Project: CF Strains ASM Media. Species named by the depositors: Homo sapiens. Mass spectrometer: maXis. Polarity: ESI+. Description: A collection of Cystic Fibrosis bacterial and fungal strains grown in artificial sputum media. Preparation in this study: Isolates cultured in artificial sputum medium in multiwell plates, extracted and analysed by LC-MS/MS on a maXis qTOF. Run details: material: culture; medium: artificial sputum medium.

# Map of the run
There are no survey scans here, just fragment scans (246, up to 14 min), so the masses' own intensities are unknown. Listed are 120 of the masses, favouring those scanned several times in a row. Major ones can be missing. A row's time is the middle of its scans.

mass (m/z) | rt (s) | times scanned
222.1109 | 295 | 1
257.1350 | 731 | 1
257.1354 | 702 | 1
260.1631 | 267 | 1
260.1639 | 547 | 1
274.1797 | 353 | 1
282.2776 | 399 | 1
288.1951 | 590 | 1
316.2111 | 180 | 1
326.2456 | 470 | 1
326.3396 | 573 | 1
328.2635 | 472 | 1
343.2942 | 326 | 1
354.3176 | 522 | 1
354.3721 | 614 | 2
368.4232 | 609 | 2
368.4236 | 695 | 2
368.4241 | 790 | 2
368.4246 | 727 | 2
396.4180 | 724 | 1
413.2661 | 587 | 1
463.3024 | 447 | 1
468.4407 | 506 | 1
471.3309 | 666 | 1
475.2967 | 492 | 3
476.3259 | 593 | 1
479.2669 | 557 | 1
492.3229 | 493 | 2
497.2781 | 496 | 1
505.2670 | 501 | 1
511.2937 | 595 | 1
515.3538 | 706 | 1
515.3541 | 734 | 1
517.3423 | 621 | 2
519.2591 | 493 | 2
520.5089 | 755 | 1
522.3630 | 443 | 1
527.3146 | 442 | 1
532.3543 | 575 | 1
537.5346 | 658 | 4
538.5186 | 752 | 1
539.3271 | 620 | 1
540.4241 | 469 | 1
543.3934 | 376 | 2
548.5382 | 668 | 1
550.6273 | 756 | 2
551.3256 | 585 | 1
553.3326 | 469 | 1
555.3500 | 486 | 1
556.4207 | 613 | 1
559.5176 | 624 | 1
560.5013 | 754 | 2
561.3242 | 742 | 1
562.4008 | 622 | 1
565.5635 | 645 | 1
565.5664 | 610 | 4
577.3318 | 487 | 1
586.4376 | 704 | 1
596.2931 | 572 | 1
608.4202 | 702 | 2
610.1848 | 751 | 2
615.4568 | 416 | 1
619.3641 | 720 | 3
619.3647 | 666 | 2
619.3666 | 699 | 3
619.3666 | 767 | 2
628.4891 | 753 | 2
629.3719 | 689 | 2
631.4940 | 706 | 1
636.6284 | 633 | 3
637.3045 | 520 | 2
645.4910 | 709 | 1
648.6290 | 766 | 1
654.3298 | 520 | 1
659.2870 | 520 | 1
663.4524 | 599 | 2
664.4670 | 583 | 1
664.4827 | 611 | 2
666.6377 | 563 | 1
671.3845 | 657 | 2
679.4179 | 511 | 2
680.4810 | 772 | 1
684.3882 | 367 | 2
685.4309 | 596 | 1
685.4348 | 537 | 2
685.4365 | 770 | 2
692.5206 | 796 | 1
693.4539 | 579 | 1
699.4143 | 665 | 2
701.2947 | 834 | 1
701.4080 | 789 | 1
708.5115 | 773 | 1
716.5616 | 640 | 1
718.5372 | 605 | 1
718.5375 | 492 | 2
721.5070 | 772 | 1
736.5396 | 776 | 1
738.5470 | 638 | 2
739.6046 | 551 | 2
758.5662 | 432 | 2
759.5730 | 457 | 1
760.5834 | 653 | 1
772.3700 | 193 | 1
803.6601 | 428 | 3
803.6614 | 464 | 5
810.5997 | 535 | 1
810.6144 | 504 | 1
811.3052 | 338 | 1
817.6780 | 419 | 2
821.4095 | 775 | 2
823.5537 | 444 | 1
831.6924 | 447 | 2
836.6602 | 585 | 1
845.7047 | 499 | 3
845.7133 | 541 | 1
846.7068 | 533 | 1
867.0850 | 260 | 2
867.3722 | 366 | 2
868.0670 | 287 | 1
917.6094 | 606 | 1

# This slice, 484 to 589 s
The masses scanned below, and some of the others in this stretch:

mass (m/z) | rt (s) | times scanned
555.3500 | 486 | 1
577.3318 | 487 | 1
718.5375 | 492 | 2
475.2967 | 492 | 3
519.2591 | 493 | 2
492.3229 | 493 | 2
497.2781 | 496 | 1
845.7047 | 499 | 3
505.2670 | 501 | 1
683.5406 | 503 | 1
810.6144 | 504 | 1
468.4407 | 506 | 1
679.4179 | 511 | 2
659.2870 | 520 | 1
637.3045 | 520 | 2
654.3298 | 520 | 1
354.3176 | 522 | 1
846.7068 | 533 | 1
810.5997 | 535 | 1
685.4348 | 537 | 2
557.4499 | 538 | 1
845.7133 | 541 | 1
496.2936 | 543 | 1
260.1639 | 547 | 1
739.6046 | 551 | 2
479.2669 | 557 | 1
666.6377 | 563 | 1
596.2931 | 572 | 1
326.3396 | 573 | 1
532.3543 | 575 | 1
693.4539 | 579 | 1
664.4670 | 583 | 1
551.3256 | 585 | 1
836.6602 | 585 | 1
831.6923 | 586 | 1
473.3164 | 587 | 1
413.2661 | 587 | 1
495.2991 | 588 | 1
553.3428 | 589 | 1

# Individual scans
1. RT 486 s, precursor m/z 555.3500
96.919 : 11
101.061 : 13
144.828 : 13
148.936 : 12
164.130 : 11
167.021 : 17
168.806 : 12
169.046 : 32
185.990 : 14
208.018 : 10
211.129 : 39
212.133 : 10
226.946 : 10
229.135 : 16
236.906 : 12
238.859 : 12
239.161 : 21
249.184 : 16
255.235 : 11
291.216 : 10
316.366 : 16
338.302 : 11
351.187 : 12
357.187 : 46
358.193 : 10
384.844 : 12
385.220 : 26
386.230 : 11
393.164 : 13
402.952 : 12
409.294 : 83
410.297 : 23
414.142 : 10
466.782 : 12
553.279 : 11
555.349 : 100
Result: Ion formula probably C28H52NaO9+. Estimated probability 0.54.
Candidates for C28H52O9 [M+Na]+, with the chance of each: 0.13 CCCCCCCCCC(CC(=O)O)OC(=O)CC(CCCCCCC)OC1OC(C)C(O)C(O)C1O | 0.87 not listed
Assigned peaks: 101.061: C5H9O2+ | 169.046: C6H10NaO4+ | 211.129: C10H20NaO3+ | 239.161: C12H24NaO3+ | 291.216: C15H31O5+ | 357.187: C16H30NaO7+ | 555.349: C28H52NaO9+ precursor

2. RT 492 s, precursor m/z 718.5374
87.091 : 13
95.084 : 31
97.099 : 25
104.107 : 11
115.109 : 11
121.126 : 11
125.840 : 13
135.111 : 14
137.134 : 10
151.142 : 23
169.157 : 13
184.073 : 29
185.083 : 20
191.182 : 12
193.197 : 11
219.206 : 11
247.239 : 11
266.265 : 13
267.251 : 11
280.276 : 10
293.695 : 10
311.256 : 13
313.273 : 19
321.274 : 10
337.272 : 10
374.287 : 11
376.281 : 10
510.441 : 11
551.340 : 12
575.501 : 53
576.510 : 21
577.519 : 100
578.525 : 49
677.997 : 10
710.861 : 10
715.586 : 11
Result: Composition C39H77NO8P+; not identified further. Estimated probability 0.96. Likely class: Glycerophospholipids.
Assigned peaks: 95.084: C7H11+ | 104.107: C5H14NO+ | 169.157: C11H21O+ | 184.073: C5H15NO4P+ | 193.197: C14H25+ | 311.256: C19H35O3+ | 313.273: C19H37O3+ | 337.272: C21H37O3+ | 374.287: C27H36N+ | 575.501: C37H67O4+ | 576.510: C33H71NO4P+ | 577.519: C37H69O4+

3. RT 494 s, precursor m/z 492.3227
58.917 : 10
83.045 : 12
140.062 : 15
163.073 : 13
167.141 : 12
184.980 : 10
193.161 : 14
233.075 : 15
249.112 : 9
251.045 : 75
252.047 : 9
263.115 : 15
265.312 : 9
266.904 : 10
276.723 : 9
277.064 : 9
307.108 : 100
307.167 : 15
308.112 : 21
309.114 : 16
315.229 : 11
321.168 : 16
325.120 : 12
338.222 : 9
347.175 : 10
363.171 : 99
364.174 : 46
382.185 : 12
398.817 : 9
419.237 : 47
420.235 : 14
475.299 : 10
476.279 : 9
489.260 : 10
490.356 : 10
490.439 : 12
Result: Ion formula probably C30H42N3O3+. Estimated probability 0.62.
Assigned peaks: 307.108: C18H15N2O3+ | 338.222: C21H28N3O+ | 347.175: C22H23N2O2+ | 363.171: C22H23N2O3+ | 475.299: C30H39N2O3+ (NH3 lost)

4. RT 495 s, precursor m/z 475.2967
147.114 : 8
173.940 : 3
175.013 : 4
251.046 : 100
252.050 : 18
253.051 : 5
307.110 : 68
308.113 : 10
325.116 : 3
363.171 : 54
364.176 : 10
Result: Likely formula C28H43O4P ([M+H]+, ion C28H44O4P+). Estimated probability 0.86. Likely class: Organic phosphoric acids and derivatives.
Assigned peaks: 251.046: C12H12O4P+ | 307.110: C16H20O4P+ | 363.171: C20H28O4P+

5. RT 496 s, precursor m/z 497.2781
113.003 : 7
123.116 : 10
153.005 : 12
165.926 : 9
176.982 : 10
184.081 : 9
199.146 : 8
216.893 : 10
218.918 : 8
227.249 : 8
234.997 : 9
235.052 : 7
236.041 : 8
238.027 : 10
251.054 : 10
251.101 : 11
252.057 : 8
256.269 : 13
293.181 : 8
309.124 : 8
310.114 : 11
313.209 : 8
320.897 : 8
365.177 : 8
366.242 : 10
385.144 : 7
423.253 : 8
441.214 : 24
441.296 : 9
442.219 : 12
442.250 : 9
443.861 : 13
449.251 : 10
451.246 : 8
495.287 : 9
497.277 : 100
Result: Comes out with scan 4, and together they fit one molecule, C28H43O4P, as [M+H]+ there and [M+Na]+ here. That would make the ion C28H43NaO4P+.

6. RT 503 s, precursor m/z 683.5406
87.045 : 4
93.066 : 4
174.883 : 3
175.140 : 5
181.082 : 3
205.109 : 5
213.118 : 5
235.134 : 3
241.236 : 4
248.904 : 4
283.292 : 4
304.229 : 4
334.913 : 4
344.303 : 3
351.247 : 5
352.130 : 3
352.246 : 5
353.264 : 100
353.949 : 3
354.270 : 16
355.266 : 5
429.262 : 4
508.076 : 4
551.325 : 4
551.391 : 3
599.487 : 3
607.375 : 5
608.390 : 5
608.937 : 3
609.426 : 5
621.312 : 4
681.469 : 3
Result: Composition C38H76NaO8+; not identified further. This scan alone may not settle the call. Estimated probability 0.92.
Assigned peaks: 87.045: C4H7O2+ | 353.264: C19H38NaO4+

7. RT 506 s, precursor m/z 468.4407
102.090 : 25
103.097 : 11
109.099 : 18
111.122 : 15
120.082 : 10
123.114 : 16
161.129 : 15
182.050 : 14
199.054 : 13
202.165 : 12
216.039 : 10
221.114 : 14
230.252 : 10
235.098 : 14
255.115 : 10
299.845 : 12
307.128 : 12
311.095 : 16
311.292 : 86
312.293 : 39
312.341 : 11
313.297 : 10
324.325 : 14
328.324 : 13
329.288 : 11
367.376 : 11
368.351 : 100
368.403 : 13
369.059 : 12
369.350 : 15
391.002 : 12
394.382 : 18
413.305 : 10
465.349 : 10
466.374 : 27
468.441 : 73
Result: Ion formula probably C29H58NO3+.

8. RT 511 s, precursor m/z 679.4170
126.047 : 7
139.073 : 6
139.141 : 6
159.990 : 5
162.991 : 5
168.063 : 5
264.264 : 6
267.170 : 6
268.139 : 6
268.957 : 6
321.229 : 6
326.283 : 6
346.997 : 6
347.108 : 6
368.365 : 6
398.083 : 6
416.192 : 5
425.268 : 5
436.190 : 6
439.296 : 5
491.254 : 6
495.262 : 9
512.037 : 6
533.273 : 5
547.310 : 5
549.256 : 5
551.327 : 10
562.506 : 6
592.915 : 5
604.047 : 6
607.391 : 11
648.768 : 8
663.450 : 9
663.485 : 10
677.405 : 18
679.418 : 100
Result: Ion formula probably C39H60NaO8+. Another ion of the same compound would help confirm this.

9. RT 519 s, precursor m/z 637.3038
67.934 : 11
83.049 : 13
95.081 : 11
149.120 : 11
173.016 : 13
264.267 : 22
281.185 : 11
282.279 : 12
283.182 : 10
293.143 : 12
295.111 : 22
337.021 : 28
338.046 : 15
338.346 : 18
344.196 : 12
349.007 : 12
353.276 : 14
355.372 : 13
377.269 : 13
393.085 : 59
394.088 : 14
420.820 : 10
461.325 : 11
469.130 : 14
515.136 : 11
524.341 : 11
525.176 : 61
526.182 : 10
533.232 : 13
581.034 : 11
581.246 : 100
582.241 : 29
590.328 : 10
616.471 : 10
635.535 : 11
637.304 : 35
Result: Ion formula probably C23H46N6NaO13+. This scan alone may not settle the call. Estimated probability 0.84.
Assigned peaks: 83.049: C5H7O+ | 173.016: C3H6N2NaO5+ | 282.279: C18H36NO+ | 283.182: C18H23N2O+ | 525.176: C15H30N6NaO13+ | 637.304: C23H46N6NaO13+ precursor

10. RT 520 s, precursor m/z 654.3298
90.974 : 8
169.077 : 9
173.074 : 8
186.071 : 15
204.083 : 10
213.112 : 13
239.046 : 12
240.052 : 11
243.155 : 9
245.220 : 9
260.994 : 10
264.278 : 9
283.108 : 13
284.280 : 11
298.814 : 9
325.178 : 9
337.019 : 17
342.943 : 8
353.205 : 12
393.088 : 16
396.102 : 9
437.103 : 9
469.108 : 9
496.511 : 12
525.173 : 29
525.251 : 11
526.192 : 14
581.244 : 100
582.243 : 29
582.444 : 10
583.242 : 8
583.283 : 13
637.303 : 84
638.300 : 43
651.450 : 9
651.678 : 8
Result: Ion formula probably C33H54NO8P2+. This spectrum alone may not be enough to confirm it. Estimated probability 0.50.
Assigned peaks: 213.112: C11H17O4+ | 283.108: C14H20O4P+ | 393.088: C15H23O8P2+ | 525.251: C27H43O6P2+ | 581.244: C29H43O8P2+ (C4H11N lost) | 582.243: C28H42NO8P2+ (C5H12 lost) | 637.303: C33H51O8P2+ (NH3 lost) | 638.300: C32H50NO8P2+ (CH4 lost)

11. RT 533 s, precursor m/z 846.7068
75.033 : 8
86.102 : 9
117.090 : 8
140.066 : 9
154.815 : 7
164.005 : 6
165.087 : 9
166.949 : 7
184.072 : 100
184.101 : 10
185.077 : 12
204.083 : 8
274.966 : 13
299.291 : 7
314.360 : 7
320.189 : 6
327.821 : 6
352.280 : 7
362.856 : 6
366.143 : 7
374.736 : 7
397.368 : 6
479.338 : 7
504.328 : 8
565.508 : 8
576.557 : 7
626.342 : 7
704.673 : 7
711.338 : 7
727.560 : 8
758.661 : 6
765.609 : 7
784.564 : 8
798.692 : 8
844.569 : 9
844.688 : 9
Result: Ion formula probably C48H98N2O7P+. What was isolated is the M+1 isotope of that ion. Estimated probability 0.65.

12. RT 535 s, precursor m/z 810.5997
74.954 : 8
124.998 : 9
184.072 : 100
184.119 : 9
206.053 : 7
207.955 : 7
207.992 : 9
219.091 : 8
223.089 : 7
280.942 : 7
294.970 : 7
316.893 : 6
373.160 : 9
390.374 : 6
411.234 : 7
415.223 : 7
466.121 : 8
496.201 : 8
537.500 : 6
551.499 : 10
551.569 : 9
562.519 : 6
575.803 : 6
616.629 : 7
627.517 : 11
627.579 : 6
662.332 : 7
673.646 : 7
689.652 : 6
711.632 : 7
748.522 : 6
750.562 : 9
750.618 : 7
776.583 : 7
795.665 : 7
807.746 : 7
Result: Fragments are those of a phosphatidylcholine. Mass fits PC 38:4, C46H84NO8P, as [M+H]+.
Assigned peaks: 184.072: C5H15NO4P+ | 390.374: C26H48NO+ | 415.223: C21H36O6P+ | 537.500: C38H65O+ | 562.519: C36H68NO3+ | 673.646: C45H85O3+ | 748.522: C43H75NO7P+

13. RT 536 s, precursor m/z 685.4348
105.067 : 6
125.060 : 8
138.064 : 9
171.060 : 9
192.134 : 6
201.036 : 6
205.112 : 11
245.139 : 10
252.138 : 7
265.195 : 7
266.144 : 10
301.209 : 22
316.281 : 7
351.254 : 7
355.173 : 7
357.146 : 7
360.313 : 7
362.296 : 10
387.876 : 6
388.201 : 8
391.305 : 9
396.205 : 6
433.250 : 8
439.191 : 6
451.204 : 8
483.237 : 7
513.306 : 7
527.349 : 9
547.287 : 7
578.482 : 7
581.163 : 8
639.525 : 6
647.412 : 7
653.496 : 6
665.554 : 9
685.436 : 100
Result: Ion formula probably C42H63NaO4P+. Another ion of the same compound would help confirm this.

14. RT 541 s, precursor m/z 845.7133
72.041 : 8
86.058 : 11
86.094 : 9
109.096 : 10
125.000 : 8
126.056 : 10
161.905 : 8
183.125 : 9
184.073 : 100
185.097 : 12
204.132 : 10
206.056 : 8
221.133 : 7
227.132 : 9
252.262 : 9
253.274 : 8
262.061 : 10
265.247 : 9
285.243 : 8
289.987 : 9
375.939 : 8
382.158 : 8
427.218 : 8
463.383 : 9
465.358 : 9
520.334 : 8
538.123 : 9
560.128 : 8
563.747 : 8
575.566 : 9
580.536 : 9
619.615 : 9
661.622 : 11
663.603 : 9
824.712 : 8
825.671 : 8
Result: Likely formula C48H94NO7P ([M+NH4]+, ion C48H98N2O7P+). Estimated probability 0.74.
Assigned peaks: 125.000: C2H6O4P+ | 126.056: C6H8NO2+ | 184.073: C5H15NO4P+ | 185.097: C13H13O+ | 206.056: C7H13NO4P+ | 221.133: C17H17+

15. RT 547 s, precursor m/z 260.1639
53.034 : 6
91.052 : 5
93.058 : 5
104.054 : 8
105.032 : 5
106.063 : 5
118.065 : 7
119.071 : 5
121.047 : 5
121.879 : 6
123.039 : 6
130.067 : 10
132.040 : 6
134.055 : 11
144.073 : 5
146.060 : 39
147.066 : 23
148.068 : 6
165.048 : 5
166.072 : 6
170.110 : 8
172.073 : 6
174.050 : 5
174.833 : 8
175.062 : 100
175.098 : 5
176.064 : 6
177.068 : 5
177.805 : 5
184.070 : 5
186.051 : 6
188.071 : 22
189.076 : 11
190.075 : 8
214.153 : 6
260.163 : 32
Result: [M+H]+ of C16H21NO2; a weak lead is 2-heptyl-3-hydroxy-4(1H)-Quinolone, CCCCCCCc1nc2ccccc2c(O)c1O or something close to it. Estimated probability 0.57. Likely class: Quinolines and derivatives.
Candidates for C16H21NO2 [M+H]+, with the chance of each: 0.40 2-heptyl-3-hydroxy-4(1H)-Quinolone, CCCCCCCc1nc2ccccc2c(O)c1O | 0.60 not listed
Assigned peaks: 118.065: C8H8N+ | 146.060: C9H8NO+ | 188.071: C11H10NO2+ (C5H12 lost) | 260.163: C16H22NO2+ precursor

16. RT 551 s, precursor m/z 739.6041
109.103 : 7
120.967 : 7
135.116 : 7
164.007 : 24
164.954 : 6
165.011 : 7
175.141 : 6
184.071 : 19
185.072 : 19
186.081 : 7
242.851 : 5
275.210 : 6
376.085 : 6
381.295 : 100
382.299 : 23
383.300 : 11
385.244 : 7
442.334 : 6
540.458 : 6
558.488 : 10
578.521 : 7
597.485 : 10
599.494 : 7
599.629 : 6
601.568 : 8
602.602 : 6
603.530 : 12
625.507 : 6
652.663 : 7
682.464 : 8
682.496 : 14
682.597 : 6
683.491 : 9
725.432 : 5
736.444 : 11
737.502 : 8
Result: Composition C42H84NaO8+; not identified further. This scan alone may not settle the call. Estimated probability 0.94.
Assigned peaks: 109.103: C8H13+ | 135.116: C10H15+ | 381.295: C21H42NaO4+ | 603.530: C37H72NaO4+

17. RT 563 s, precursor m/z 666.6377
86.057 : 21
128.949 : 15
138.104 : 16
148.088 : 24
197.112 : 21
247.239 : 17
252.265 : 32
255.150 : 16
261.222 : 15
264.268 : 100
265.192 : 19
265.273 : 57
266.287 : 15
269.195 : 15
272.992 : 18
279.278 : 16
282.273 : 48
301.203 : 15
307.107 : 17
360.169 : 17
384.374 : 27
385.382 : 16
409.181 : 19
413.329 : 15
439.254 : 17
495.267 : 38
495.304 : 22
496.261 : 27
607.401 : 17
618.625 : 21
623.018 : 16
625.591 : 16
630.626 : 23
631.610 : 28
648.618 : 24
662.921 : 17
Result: A weak lead: Cer 42:1;O3, C42H83NO4, [M+H]+. Much of the strong signal is not assigned to this ion.

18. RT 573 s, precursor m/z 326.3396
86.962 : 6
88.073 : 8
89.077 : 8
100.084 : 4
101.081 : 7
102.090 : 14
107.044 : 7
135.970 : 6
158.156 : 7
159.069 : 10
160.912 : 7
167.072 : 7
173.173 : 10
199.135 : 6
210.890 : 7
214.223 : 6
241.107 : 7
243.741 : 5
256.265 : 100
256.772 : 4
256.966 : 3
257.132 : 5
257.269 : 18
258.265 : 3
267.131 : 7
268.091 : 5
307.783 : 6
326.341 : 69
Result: [M+H]+ of C21H43NO; a weak lead is amylamine-C16:0, CCCCCCCCCCCCCCCC(=O)NCCCCC or something close to it. Estimated probability 0.64.
Assigned peaks: 256.265: C16H34NO+ (C5H10 lost) | 326.341: C21H44NO+ precursor

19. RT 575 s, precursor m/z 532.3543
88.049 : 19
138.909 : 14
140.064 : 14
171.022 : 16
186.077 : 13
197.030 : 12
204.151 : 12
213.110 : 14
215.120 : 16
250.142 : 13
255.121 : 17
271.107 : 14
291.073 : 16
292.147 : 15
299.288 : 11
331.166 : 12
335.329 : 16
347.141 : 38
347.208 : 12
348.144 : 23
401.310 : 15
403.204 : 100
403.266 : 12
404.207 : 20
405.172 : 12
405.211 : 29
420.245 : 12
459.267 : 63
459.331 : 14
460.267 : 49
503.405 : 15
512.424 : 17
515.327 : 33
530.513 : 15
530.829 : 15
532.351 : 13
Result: Ion formula probably C33H46N3O3+. This scan alone may not settle the call.

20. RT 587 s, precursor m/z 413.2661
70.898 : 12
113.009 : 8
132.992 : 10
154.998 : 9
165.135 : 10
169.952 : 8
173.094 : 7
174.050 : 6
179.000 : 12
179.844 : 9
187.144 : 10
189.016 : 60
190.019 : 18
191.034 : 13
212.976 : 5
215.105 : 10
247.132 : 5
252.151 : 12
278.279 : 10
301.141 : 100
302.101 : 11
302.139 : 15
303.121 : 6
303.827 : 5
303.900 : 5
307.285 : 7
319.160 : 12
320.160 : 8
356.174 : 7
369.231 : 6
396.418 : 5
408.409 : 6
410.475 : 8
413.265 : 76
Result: Likely formula C24H38O4 ([M+Na]+, ion C24H38NaO4+). Estimated probability 0.90. Likely class: Benzene and substituted derivatives.
Candidates for C24H38O4 [M+Na]+, with the chance of each: 0.24 Dioctyl Phthalate, CCCCCCCCOC(=O)c1ccccc1C(=O)OCCCCCCCC | 0.07 Diisooctyl phthalate, CC(C)CCCCCOC(=O)c1ccccc1C(=O)OCCCCCC(C)C | 0.03 CCCCCCC(C)OC(=O)c1ccccc1C(=O)OC(C)CCCCCC | 0.66 not listed
Assigned peaks: 173.094: C10H14NaO+ | 189.016: C8H6NaO4+ | 215.105: C12H16NaO2+ | 301.141: C16H22NaO4+ | 413.265: C24H38NaO4+ precursor

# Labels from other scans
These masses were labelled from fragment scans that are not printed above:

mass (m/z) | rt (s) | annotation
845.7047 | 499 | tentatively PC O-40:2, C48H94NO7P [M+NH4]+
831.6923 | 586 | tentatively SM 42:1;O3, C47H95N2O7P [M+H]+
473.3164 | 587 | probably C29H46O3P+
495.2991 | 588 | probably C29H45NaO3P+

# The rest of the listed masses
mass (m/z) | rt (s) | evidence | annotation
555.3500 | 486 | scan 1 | tentatively C28H52NaO9+
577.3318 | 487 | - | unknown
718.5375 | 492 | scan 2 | C39H77NO8P+
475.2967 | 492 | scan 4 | probably C28H43O4P [M+H]+
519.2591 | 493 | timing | probably [M+2Na-H]+ of the molecule that gives 475.2967 (C28H43O4P)
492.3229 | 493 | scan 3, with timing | tentatively C30H42N3O3+, though it may just be [M+NH4]+ of the molecule that gives 475.2967 (C28H43O4P)
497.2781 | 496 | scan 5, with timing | probably [M+Na]+ of the molecule that gives 475.2967 (C28H43O4P)
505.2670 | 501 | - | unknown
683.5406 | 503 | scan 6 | probably C38H76NaO8+
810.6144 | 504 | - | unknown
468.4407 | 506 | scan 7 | tentatively C29H58NO3+
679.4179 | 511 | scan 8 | tentatively C39H60NaO8+
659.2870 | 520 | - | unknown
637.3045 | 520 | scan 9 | tentatively C23H46N6NaO13+
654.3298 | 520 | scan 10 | tentatively C33H54NO8P2+
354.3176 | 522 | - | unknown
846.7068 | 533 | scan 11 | perhaps an isotope peak of C48H98N2O7P+
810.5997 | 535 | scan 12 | PC 38:4, C46H84NO8P [M+H]+
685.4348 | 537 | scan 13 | tentatively C42H63NaO4P+
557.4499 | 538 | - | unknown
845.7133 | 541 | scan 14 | probably C48H94NO7P [M+NH4]+
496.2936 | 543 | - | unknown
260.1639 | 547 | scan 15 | tentatively 2-heptyl-3-hydroxy-4(1H)-Quinolone or an isomer, C16H21NO2 [M+H]+
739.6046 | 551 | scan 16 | probably C42H84NaO8+
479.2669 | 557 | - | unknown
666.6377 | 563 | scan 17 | tentatively Cer 42:1;O3, C42H83NO4 [M+H]+ (the spectrum may be mixed)
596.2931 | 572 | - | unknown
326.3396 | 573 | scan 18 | tentatively amylamine-C16:0 or an isomer, C21H43NO [M+H]+, usually a lab contaminant
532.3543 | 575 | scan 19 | tentatively C33H46N3O3+
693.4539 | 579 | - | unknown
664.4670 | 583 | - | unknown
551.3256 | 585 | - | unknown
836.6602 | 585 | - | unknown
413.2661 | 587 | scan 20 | probably C24H38O4 [M+Na]+
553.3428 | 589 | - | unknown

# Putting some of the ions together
- At 492 s, 3 masses probably come from one molecule, C28H43O4P: 475.2967 [M+H]+, 497.2781 [M+Na]+ and 519.2591 [M+2Na-H]+.